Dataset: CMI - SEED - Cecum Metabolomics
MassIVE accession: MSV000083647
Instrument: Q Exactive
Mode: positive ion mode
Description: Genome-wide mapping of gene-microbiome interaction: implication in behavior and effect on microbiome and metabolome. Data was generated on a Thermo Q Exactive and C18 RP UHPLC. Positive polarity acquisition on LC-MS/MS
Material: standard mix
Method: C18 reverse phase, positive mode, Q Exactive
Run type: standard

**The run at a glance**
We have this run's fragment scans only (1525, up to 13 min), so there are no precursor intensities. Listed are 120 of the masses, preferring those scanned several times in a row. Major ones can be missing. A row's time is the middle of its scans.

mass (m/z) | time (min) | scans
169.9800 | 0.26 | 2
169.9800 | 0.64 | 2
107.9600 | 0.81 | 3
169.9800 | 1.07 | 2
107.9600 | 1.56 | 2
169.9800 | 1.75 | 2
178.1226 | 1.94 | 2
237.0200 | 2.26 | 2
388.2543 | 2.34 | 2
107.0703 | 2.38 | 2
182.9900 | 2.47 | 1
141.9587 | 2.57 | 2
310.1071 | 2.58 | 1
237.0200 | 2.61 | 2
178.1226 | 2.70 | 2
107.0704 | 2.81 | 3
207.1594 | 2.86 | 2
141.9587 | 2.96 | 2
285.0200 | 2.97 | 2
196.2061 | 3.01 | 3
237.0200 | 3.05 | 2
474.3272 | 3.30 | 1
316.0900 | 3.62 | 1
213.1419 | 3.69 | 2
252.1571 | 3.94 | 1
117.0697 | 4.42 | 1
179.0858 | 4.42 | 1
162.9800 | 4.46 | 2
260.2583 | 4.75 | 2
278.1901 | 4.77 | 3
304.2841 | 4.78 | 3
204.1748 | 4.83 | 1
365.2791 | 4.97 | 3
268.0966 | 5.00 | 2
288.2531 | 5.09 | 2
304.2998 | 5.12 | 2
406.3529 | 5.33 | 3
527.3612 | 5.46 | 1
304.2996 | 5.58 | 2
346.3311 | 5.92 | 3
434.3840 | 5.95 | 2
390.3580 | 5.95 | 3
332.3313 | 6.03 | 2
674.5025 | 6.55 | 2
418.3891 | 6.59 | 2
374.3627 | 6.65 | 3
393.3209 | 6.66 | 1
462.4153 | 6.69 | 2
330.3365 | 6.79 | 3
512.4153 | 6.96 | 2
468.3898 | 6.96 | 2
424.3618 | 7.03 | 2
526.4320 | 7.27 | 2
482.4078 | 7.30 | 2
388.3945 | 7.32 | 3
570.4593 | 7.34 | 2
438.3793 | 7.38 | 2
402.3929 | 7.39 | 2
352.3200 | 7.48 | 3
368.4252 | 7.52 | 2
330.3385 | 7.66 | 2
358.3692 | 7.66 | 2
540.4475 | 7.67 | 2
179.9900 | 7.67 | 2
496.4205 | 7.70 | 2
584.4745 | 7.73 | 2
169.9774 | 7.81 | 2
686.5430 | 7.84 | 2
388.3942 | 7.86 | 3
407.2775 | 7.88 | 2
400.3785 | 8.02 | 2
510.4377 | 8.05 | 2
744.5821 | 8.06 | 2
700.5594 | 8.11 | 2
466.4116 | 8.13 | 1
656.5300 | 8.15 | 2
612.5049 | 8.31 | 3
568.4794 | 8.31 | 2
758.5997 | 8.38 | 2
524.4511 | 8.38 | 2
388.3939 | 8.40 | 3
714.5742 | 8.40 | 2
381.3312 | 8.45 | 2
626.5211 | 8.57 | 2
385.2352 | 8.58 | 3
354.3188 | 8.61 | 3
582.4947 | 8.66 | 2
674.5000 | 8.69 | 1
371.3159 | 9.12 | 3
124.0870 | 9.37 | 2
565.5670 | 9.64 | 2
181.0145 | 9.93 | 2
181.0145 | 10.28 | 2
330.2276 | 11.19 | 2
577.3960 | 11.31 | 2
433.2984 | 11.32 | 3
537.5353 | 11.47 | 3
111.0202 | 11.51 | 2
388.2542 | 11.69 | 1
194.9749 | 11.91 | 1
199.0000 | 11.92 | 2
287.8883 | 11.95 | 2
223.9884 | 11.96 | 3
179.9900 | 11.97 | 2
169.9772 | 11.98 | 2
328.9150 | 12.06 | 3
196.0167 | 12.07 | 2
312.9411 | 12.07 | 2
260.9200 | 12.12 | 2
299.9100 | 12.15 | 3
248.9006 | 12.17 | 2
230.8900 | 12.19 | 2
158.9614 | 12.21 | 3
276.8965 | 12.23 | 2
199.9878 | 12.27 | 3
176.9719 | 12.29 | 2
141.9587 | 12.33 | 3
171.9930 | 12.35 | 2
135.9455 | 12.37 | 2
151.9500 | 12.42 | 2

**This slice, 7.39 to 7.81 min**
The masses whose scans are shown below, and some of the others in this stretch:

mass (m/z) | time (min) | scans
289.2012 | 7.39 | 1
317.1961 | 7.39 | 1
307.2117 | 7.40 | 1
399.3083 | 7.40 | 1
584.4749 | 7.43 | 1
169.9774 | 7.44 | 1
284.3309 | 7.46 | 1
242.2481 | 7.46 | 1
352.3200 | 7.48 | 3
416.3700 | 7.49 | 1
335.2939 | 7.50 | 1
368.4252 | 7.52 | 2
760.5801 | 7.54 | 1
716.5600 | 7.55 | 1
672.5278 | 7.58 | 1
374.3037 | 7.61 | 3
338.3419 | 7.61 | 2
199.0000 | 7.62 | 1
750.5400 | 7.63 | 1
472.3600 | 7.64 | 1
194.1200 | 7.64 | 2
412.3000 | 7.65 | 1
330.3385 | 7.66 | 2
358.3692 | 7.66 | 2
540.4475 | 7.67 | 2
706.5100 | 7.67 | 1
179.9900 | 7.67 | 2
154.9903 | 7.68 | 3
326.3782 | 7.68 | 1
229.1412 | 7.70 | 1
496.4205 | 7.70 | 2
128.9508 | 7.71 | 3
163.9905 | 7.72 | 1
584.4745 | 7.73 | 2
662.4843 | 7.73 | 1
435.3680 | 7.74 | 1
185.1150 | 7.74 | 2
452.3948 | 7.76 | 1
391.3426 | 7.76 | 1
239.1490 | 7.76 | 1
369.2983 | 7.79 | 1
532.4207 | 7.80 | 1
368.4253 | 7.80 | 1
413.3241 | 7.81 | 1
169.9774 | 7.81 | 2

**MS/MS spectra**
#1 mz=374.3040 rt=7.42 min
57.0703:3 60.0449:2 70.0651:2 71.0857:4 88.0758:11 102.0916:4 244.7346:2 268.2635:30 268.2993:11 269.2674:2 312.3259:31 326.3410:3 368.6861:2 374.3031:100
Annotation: Tentative composition C22H41NNaO2+. Another ion of the same compound would help confirm this. (p = 0.75).
Peak formulas, by exact mass: m/z 57.0703 C4H9+; m/z 60.0449 C2H6NO+; m/z 70.0651 C4H8N+; m/z 71.0857 C5H11+; m/z 88.0758 C4H10NO+; m/z 102.0916 C5H12NO+; m/z 268.2635 C17H34NO+; m/z 268.2993 C18H38N+; m/z 374.3031 C22H41NNaO2+ (precursor)

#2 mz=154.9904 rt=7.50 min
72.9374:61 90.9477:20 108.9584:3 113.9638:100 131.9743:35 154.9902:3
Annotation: Reads as inorganic or metal-containing ion. (p = 0.80)

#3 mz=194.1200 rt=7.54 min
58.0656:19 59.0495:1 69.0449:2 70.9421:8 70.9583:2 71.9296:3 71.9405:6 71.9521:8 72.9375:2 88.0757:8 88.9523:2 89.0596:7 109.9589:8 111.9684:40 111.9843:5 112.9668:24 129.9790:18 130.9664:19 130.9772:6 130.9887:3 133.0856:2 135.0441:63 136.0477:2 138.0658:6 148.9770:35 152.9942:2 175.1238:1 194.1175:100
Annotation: Ion C11H16NO2+, likely [M+H]+ of C11H15NO2; structure open.

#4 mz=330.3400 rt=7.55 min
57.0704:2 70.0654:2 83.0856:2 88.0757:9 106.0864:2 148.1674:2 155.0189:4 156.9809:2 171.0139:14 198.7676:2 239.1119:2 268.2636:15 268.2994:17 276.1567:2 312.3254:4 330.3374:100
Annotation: Fragments with one fitting formula: 106.0864 C4H12NO2+, 88.0757 C4H10NO+, 83.0856 C6H11+, 70.0654 C4H8N+, 57.0704 C4H9+.

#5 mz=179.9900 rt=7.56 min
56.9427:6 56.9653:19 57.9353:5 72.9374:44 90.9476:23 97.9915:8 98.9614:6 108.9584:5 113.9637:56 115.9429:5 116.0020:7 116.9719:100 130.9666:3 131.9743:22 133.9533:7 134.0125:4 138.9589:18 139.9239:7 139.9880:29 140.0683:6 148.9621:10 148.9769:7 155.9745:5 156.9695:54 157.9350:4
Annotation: Reads as inorganic or metal-containing ion. (p = 0.80)

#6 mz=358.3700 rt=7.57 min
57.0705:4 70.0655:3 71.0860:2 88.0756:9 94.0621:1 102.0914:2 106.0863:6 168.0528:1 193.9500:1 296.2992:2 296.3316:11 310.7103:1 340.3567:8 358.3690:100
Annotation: Fragments with one fitting formula: 106.0863 C4H12NO2+, 102.0914 C5H12NO+, 88.0756 C4H10NO+, 71.0860 C5H11+, 70.0655 C4H8N+, 57.0705 C4H9+. Possible markers: 70.0655 (proline immonium).

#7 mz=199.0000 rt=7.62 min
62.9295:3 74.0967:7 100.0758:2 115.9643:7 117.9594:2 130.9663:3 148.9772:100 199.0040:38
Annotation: Reads as inorganic or metal-containing ion. (p = 0.80)

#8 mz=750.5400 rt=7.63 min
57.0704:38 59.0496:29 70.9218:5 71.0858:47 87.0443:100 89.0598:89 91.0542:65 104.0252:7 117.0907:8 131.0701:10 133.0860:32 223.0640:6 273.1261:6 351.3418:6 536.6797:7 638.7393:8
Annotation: Fragments with one fitting formula: 133.0860 C6H13O3+, 131.0701 C6H11O3+, 117.0907 C6H13O2+, 91.0542 C7H7+, 89.0598 C4H9O2+, 87.0443 C4H7O2+, 71.0858 C5H11+, 59.0496 C3H7O+, 57.0704 C4H9+. Possible markers: 133.0860 (polyethylene glycol unit), 91.0542 (benzyl or tropylium), 89.0598 (polyethylene glycol unit).

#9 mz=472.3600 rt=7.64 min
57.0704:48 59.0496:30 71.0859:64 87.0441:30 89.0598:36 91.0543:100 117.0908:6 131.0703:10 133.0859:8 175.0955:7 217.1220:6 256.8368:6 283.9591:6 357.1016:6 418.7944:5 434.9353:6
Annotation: Fragments with one fitting formula: 133.0859 C6H13O3+, 131.0703 C6H11O3+, 117.0908 C6H13O2+, 91.0543 C7H7+, 89.0598 C4H9O2+, 87.0441 C4H7O2+, 71.0859 C5H11+, 59.0496 C3H7O+, 57.0704 C4H9+. Possible markers: 91.0543 (benzyl or tropylium), 89.0598 (polyethylene glycol unit). Ranked ion formulas (unconfirmed): C24H51NNaO6+ 0.09.

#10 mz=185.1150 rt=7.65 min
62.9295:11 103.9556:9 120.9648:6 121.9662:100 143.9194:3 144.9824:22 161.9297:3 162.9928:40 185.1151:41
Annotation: Reads as inorganic or metal-containing ion. (p = 0.80)

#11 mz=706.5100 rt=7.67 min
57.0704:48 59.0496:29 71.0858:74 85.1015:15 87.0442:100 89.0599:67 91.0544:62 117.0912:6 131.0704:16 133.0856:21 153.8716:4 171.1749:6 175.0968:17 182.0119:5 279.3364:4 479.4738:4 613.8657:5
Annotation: Ranked ion formulas (unconfirmed): C37H72NO11+ 0.79. Under C37H72NO11+: assigned product ions: 175.0968 C8H15O4+, 171.1749 C11H23O+, 131.0704 C6H11O3+, 117.0912 C6H13O2+, 91.0544 C7H7+, 87.0442 C4H7O2+, 85.1015 C6H13+, 71.0858 C5H11+, 59.0496 C3H7O+, 57.0704 C4H9+.

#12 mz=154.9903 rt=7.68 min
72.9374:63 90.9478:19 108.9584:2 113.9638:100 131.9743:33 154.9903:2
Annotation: Reads as inorganic or metal-containing ion. (p = 0.80)

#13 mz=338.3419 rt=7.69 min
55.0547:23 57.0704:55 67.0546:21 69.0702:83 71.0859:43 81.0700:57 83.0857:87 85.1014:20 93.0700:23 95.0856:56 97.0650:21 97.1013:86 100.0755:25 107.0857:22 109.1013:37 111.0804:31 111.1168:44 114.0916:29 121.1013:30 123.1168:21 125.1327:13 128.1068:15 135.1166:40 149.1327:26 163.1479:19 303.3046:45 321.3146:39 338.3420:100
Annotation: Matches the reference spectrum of FA 22:1 amide: C22H43NO, ion [M+H]+. The chain is known only by its carbons and double bonds. (fatty acid amide).
Peak formulas, by exact mass: m/z 55.0547 C4H7+; m/z 57.0704 C4H9+; m/z 67.0546 C5H7+; m/z 69.0702 C5H9+; m/z 71.0859 C5H11+; m/z 81.0700 C6H9+; m/z 83.0857 C6H11+; m/z 85.1014 C6H13+; m/z 93.0700 C7H9+; m/z 95.0856 C7H11+; m/z 97.0650 C6H9O+; m/z 97.1013 C7H13+; m/z 100.0755 C5H10NO+; m/z 107.0857 C8H11+; m/z 109.1013 C8H13+; m/z 111.0804 C7H11O+; m/z 111.1168 C8H15+; m/z 114.0916 C6H12NO+; m/z 121.1013 C9H13+; m/z 123.1168 C9H15+; m/z 125.1327 C9H17+; m/z 128.1068 C7H14NO+; m/z 135.1166 C10H15+; m/z 149.1327 C11H17+; m/z 163.1479 C12H19+; m/z 303.3046 C22H39+ (H2O + NH3 lost); m/z 321.3146 C22H41O+ (NH3 lost); m/z 338.3420 C22H44NO+ (precursor)

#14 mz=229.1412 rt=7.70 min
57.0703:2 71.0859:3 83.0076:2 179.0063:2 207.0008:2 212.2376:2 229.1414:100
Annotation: [M+Na]+ of C10H22O4; best candidate, uncertain: Triethylene glycol monobutyl ether, CCCCOCCOCCOCCO.

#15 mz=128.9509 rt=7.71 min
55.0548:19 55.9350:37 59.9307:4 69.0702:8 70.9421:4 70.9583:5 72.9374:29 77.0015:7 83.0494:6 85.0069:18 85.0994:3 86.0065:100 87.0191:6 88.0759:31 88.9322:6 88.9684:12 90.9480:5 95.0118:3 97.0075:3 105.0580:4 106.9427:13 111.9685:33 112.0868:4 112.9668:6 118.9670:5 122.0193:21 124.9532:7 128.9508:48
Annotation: Likely iron adduct ion: FeC2H3NO2+. A better scan would help confirm this. (p = 0.95)

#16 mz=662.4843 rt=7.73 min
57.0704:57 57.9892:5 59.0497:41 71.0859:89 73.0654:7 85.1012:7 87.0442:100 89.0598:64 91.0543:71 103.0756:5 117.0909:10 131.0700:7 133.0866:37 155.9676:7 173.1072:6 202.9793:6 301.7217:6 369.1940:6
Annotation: Ranked ion formulas (unconfirmed): C35H68NO10+ 0.65. Under C35H68NO10+: assigned ions: 131.0700 C6H11O3+, 117.0909 C6H13O2+, 103.0756 C5H11O2+, 91.0543 C7H7+, 87.0442 C4H7O2+, 85.1012 C6H13+, 73.0654 C4H9O+, 71.0859 C5H11+, 59.0497 C3H7O+, 57.0704 C4H9+.

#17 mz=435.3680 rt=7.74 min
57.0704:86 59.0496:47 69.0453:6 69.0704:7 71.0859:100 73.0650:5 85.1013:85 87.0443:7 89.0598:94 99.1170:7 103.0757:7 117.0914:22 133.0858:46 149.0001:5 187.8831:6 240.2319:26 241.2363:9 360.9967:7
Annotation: Ion C24H51O6+, likely [M+H]+ of C24H50O6; structure open. (p = 0.95). Class: Organooxygen compounds.
Peak formulas, by exact mass: m/z 57.0704 C4H9+; m/z 59.0496 C3H7O+; m/z 69.0704 C5H9+; m/z 71.0859 C5H11+; m/z 73.0650 C4H9O+; m/z 85.1013 C6H13+; m/z 87.0443 C4H7O2+; m/z 99.1170 C7H15+; m/z 103.0757 C5H11O2+; m/z 117.0914 C6H13O2+

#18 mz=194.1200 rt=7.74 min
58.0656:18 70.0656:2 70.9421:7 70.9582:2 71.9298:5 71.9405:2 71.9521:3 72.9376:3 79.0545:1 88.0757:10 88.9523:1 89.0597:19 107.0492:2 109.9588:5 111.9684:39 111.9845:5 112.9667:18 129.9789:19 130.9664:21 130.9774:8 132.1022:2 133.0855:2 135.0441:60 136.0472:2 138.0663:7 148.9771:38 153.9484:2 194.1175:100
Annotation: Ion C11H16NO2+, likely [M+H]+ of C11H15NO2; structure open.

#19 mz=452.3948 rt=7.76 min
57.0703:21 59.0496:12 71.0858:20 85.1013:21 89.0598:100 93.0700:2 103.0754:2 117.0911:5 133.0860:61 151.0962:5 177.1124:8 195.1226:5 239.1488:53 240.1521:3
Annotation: Comes out with scan 17, and together they fit one molecule, C24H50O6, as [M+H]+ there and [M+NH4]+ here. Likely CCCCCCCCCCCCCCOCCOCCOCCOCCOCCO or a close isomer (C24H50O6, [M+NH4]+). (p = 0.73). Class: Organooxygen compounds.
Peak formulas, by exact mass: m/z 57.0703 C4H9+; m/z 59.0496 C3H7O+; m/z 71.0858 C5H11+; m/z 85.1013 C6H13+; m/z 117.0911 C6H13O2+; m/z 151.0962 C6H15O4+; m/z 195.1226 C8H19O5+; m/z 239.1488 C10H23O6+

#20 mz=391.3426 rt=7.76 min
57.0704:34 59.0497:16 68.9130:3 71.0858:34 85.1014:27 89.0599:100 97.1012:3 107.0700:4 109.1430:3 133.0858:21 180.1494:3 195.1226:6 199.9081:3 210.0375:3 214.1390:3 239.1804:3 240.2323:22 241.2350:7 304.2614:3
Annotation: [M+H]+ of C22H46O5; a weak lead is 2-[2-[2-(2-tetradecoxyethoxy)ethoxy]ethoxy]ethanol, CCCCCCCCCCCCCCOCCOCCOCCOCCO or something close to it. (p = 0.63). Class: Organooxygen compounds.
Peak formulas, by exact mass: m/z 57.0704 C4H9+; m/z 59.0497 C3H7O+; m/z 71.0858 C5H11+; m/z 85.1014 C6H13+; m/z 195.1226 C8H19O5+

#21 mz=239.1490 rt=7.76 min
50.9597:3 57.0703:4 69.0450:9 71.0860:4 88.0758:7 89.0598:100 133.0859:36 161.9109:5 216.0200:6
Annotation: Likely pentaethylene glycol, OCCOCCOCCOCCOCCO or a close isomer (C10H22O6, [M+H]+). (p = 0.81). Class: Organooxygen compounds.
Peak formulas, by exact mass: m/z 57.0703 C4H9+; m/z 71.0860 C5H11+; m/z 89.0598 C4H9O2+; m/z 133.0859 C6H13O3+
Candidates for C10H22O6 [M+H]+, with the chance of each: 44% pentaethylene glycol, OCCOCCOCCOCCOCCO; 56% none of these

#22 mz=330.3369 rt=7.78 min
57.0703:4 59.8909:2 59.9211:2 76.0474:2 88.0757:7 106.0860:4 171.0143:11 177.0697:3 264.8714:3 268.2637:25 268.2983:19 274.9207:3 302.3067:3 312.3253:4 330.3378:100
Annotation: Ion formula C20H44NO2+; adduct and structure open. (p = 0.98).
Peak formulas, by exact mass: m/z 57.0703 C4H9+; m/z 88.0757 C4H10NO+; m/z 106.0860 C4H12NO2+; m/z 268.2637 C17H34NO+; m/z 312.3253 C20H42NO+ (H2O lost); m/z 330.3378 C20H44NO2+ (precursor)
Candidates for C20H40O2 [M+NH4]+, with the chance of each: 19% eicosanoate, CCCCCCCCCCCCCCCCCCCC(=O)O; 81% none of these

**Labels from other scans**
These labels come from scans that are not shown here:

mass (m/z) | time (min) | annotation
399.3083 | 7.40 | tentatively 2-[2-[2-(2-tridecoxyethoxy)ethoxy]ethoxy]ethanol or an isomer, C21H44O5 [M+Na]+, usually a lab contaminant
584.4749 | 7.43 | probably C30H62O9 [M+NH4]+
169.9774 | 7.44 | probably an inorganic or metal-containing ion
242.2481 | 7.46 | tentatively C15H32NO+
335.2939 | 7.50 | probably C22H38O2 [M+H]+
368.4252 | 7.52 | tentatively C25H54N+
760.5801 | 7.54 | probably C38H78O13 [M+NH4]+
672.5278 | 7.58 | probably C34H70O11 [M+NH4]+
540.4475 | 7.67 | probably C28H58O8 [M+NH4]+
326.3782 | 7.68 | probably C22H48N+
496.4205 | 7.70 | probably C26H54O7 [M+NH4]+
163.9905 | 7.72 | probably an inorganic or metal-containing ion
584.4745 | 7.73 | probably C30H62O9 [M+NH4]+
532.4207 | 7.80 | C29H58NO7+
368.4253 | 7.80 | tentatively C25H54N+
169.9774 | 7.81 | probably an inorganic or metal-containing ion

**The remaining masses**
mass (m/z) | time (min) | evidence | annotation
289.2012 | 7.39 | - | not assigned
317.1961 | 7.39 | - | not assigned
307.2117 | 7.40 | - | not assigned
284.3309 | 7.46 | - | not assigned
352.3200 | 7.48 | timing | probably [M+NH4]+ of the molecule that gives 335.2939 (C22H38O2)
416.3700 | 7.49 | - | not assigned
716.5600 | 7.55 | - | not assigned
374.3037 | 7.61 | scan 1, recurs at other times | tentatively C22H41NNaO2+ (perhaps background, or a peak's tail)
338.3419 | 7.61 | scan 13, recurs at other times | putatively FA 22:1 amide, C22H43NO [M+H]+, usually a lab contaminant (perhaps background, or a peak's tail)
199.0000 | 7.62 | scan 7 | probably an inorganic or metal-containing ion
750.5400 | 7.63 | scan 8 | not assigned
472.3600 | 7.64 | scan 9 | not assigned
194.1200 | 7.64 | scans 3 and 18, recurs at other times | probably C11H15NO2 [M+H]+ (perhaps background, or a peak's tail)
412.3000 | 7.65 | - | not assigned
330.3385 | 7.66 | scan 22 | C20H44NO2+
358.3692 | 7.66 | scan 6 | not assigned
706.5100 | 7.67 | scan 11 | not assigned
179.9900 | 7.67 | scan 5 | probably an inorganic or metal-containing ion
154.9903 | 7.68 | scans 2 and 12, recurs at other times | probably an inorganic or metal-containing ion (perhaps background, or a peak's tail)
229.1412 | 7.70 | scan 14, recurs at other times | tentatively Triethylene glycol monobutyl ether, C10H22O4 [M+Na]+, usually a lab contaminant (perhaps background, or a peak's tail)
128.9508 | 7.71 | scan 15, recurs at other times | probably an iron adduct ion (perhaps background, or a peak's tail)
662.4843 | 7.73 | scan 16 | not assigned
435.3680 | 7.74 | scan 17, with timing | probably [M+H]+ of the molecule that gives 452.3948 (likely CCCCCCCCCCCCCCOCCOCCOCCOCCOCCO or an isomer), usually a lab contaminant
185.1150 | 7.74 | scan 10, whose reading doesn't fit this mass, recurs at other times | not assigned (perhaps background, or a peak's tail)
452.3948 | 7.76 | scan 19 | likely CCCCCCCCCCCCCCOCCOCCOCCOCCOCCO or an isomer, C24H50O6 [M+NH4]+, usually a lab contaminant
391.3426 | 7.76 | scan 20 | tentatively 2-[2-[2-(2-tetradecoxyethoxy)ethoxy]ethoxy]ethanol or an isomer, C22H46O5 [M+H]+, usually a lab contaminant
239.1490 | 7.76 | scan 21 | likely pentaethylene glycol or an isomer, C10H22O6 [M+H]+, usually a lab contaminant
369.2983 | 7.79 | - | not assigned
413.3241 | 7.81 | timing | probably [M+Na]+ of the molecule that gives 391.3426 (C22H46O5), usually a lab contaminant

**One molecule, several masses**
- At 7.50 min, 2 masses probably come from one molecule, C22H38O2: 335.2939 [M+H]+ and 352.3200 [M+NH4]+.
- At 7.76 min, 2 masses probably come from one molecule, likely CCCCCCCCCCCCCCOCCOCCOCCOCCOCCO or an isomer (C24H50O6), usually a lab contaminant: 452.3948 [M+NH4]+ and 435.3680 [M+H]+.
- At 7.76 min, 2 masses probably come from one molecule, tentatively 2-[2-[2-(2-tetradecoxyethoxy)ethoxy]ethoxy]ethanol or an isomer (C22H46O5), usually a lab contaminant: 391.3426 [M+H]+ and 413.3241 [M+Na]+.